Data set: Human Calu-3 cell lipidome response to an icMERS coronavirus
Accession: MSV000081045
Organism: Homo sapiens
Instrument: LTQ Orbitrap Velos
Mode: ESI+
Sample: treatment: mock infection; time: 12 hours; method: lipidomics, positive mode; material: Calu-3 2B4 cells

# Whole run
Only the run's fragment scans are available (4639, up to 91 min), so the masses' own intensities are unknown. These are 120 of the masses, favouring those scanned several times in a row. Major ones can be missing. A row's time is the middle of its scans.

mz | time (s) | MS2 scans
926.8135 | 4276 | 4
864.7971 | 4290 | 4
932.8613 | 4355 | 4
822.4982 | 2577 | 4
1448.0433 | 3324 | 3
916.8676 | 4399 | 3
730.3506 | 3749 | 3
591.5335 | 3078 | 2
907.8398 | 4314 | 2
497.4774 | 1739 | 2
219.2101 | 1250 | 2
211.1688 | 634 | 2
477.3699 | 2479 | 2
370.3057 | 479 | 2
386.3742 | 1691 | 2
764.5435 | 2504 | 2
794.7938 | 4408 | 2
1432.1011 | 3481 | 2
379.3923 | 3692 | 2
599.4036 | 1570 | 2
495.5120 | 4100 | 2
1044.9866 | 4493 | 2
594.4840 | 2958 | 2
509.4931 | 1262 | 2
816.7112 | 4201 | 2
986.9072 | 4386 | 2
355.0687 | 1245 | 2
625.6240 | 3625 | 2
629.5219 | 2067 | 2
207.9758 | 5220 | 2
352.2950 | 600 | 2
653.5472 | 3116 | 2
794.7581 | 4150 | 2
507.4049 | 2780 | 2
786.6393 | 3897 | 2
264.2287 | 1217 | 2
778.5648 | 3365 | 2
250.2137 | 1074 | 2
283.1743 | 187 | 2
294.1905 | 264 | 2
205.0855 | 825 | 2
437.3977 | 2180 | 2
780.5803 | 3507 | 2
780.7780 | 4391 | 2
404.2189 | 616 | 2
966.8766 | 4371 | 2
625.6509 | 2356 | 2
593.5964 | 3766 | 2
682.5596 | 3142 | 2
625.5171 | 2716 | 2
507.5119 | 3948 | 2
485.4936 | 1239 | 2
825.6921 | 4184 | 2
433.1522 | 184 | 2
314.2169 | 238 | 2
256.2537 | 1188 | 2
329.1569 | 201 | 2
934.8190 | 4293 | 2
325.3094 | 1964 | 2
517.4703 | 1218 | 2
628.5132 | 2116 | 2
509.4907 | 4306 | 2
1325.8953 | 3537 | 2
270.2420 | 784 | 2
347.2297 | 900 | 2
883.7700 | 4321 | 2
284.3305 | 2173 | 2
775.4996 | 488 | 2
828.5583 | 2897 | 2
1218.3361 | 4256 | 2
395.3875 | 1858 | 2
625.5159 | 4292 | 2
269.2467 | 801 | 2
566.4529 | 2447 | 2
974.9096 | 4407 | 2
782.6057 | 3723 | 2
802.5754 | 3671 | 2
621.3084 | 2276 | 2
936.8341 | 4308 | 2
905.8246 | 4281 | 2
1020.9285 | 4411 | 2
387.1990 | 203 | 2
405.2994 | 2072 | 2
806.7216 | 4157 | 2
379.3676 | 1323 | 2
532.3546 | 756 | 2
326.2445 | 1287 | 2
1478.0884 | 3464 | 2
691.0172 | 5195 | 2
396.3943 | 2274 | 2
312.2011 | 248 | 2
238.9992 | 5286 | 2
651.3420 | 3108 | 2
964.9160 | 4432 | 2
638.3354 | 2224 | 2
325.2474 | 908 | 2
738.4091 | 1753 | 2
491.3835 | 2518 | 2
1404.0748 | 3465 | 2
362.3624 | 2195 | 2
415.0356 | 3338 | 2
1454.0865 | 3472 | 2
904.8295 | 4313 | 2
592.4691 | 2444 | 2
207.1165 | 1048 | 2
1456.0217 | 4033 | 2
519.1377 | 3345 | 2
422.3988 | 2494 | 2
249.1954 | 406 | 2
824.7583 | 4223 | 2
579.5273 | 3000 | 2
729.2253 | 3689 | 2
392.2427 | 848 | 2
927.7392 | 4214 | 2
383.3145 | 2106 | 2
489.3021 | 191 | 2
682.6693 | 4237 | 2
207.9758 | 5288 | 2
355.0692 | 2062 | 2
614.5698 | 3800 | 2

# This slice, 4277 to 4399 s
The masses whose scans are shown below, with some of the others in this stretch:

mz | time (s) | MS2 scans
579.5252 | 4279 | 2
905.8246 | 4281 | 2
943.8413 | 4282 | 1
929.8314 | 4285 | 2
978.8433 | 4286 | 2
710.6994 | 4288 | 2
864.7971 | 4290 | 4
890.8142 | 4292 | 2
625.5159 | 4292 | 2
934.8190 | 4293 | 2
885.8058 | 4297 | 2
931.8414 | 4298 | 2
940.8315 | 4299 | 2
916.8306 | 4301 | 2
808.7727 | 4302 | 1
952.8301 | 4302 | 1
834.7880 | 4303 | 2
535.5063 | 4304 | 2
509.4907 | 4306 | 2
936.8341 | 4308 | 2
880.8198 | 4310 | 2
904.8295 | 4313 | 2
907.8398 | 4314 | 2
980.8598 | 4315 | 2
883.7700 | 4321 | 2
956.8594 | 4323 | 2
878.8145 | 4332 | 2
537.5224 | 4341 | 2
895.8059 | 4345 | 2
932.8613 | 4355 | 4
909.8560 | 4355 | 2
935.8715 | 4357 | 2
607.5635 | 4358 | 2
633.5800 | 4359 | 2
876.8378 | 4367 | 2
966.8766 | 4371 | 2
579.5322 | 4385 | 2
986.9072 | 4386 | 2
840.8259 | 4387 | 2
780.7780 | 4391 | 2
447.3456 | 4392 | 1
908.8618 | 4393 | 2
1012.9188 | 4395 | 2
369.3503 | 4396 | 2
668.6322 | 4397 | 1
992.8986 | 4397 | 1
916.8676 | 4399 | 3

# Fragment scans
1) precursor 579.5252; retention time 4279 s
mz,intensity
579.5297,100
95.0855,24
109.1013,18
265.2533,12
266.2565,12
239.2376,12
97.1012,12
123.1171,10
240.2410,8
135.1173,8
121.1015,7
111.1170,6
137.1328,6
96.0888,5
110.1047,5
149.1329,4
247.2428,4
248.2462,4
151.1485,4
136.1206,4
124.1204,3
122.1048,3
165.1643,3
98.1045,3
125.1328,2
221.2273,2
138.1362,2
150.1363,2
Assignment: Fragments with one fitting formula: 165.1643 C12H21+, 151.1485 C11H19+, 149.1329 C11H17+, 137.1328 C10H17+, 135.1173 C10H15+, 125.1328 C9H17+, 123.1171 C9H15+, 121.1015 C9H13+, 111.1170 C8H15+, 109.1013 C8H13+, 97.1012 C7H13+, 95.0855 C7H11+.

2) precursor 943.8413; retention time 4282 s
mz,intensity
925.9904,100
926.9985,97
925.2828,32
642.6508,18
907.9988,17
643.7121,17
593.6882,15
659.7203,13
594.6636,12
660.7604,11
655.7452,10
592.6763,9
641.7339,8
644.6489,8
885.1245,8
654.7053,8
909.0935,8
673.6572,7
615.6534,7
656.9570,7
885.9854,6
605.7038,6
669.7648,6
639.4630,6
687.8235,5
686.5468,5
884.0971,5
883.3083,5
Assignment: Ion formula probably C59H111N2O6+. Another ion of the same compound would help confirm this.

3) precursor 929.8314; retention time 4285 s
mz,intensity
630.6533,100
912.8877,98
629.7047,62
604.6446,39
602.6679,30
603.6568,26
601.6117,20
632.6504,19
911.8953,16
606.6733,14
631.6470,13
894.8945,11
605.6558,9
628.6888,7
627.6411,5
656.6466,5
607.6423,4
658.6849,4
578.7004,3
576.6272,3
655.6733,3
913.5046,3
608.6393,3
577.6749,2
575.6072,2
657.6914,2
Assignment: Ion formula probably C59H110NO6+. What was isolated is the M+1 isotope of that ion.

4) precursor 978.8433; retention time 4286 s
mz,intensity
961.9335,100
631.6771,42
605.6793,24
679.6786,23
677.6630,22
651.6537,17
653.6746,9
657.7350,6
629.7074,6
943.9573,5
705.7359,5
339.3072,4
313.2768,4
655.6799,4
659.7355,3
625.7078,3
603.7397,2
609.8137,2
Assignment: Ion formula probably C63H112NO6+.

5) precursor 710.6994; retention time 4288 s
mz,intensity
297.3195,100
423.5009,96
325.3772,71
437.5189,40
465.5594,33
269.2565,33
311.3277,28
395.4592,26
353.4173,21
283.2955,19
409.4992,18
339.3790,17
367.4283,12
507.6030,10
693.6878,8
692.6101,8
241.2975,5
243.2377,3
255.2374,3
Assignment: Ion formula probably C45H92NO4+. This scan alone may not settle the call. Some main peaks are unassigned, so the spectrum may be mixed.

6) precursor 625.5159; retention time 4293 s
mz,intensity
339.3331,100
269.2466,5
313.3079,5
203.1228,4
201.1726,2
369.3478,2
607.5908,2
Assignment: The ion is C41H69O4+. This scan alone may not settle the call. Some main peaks are unassigned, so the spectrum may be mixed.

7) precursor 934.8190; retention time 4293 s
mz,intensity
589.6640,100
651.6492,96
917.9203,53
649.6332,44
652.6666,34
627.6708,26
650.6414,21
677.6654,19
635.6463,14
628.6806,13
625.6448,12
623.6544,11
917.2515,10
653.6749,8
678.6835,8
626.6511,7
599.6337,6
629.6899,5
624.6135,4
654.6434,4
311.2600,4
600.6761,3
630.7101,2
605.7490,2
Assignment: Ion formula probably C61H108NO5+. This scan alone may not settle the call.

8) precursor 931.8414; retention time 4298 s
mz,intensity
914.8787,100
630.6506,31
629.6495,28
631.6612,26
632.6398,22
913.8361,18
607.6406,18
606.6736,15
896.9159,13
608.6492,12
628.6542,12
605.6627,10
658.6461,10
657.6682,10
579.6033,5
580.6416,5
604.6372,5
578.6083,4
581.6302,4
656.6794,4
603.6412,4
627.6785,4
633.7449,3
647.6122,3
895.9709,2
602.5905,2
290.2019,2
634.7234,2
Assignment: The ion is C58H111N2O6+. Another ion of the same compound would help confirm this.

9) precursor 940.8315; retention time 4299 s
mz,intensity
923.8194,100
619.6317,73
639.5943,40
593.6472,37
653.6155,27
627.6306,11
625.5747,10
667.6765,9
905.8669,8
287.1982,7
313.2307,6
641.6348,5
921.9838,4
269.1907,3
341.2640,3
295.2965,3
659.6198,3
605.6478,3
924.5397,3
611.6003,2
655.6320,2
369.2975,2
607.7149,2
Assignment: Ion formula probably C60H110NO6+.

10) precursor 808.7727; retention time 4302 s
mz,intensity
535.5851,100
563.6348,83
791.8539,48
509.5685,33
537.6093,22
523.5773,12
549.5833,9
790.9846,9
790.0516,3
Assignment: Ion formula probably C51H102NO5+. This scan alone may not settle the call.

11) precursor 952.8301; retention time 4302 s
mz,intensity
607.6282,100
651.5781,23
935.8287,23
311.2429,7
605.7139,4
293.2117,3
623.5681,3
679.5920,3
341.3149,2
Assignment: Ion formula probably C61H110NO6+. (p = 0.67).
Peak assignments: 935.8287 C61H109NO5+•

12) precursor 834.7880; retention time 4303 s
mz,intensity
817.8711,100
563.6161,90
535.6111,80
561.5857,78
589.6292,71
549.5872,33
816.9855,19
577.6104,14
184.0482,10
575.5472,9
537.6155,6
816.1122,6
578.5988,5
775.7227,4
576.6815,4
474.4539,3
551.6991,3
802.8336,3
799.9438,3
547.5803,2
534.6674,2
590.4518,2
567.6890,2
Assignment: Ion formula probably C53H104NO5+.

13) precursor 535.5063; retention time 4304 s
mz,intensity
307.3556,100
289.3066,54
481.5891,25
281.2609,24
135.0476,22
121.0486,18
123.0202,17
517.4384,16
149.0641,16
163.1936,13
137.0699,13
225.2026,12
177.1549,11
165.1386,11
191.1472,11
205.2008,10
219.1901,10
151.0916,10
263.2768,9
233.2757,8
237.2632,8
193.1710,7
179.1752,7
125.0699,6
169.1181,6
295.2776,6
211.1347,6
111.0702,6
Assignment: Fragments with one fitting formula: 165.1386 C10H17N2+.

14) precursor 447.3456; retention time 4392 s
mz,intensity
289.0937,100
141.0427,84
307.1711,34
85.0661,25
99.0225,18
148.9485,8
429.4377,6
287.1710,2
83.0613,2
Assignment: Ion formula probably C28H47O4+. This scan alone may not settle the call. Some main peaks are unassigned, so the spectrum may be mixed.

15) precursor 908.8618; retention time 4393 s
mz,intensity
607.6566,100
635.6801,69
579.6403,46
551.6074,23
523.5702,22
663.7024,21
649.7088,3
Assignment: The ion is C57H114NO6+.

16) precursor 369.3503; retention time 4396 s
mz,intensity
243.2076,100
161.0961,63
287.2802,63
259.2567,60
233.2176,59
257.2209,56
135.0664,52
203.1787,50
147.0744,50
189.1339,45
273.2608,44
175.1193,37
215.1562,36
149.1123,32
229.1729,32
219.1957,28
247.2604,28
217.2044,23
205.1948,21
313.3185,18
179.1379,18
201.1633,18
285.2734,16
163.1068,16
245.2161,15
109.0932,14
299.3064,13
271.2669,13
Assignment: Ion formula probably C27H45+. This scan alone may not settle the call. Some main peaks are unassigned, so the spectrum may be mixed.

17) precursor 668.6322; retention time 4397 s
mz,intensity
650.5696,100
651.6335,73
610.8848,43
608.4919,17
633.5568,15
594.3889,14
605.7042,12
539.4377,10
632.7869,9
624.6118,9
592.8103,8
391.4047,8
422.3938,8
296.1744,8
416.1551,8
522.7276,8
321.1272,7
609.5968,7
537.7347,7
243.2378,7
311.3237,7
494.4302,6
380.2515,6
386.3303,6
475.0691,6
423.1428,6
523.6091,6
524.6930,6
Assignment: The ion is C45H82NO2+. This scan alone may not settle the call.

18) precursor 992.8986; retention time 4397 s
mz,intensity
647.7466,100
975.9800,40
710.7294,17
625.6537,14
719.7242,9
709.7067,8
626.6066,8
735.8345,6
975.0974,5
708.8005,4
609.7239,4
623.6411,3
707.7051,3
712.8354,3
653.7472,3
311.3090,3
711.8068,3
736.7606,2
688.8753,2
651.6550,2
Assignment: Ion formula probably C65H118NO5+. This scan alone may not settle the call.

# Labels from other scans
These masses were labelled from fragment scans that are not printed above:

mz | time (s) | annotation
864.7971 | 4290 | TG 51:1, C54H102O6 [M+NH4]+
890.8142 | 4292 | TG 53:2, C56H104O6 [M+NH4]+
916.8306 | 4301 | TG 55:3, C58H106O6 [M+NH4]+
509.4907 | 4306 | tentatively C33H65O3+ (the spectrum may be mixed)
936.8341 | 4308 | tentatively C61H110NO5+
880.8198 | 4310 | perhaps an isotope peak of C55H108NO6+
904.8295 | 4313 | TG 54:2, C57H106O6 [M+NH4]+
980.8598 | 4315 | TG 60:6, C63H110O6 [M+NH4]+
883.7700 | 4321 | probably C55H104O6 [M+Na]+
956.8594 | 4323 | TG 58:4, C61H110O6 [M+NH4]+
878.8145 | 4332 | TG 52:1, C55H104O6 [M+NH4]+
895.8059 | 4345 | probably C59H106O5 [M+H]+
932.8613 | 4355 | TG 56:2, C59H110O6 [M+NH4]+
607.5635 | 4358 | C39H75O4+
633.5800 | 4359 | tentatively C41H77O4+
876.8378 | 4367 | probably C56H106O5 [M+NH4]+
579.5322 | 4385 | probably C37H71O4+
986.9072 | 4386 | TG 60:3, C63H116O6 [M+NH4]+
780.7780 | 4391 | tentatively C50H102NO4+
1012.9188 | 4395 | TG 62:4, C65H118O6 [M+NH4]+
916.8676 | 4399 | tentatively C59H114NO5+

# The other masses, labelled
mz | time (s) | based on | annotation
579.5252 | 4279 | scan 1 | unknown
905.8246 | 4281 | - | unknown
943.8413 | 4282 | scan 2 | tentatively C59H111N2O6+
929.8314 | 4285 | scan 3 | perhaps an isotope peak of C59H110NO6+
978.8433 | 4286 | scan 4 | tentatively C63H112NO6+
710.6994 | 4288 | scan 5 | tentatively C45H92NO4+ (the spectrum may be mixed)
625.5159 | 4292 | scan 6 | probably C41H69O4+ (the spectrum may be mixed)
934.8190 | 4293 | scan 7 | tentatively C61H108NO5+
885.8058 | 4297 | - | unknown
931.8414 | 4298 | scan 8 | probably C58H111N2O6+
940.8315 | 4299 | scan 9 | tentatively C60H110NO6+
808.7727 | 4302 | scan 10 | tentatively C51H102NO5+
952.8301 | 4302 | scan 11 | tentatively C61H110NO6+
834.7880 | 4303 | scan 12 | tentatively C53H104NO5+
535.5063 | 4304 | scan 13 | unknown
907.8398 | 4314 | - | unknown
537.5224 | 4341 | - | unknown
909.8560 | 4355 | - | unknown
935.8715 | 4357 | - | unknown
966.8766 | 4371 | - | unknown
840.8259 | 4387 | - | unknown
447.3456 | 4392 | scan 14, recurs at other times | tentatively C28H47O4+ (the spectrum may be mixed) (perhaps background, or a peak's tail)
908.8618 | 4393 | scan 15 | probably C57H114NO6+
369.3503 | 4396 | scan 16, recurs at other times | tentatively C27H45+ (the spectrum may be mixed) (perhaps background, or a peak's tail)
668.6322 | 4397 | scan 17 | probably C45H82NO2+
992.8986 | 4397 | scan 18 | tentatively C65H118NO5+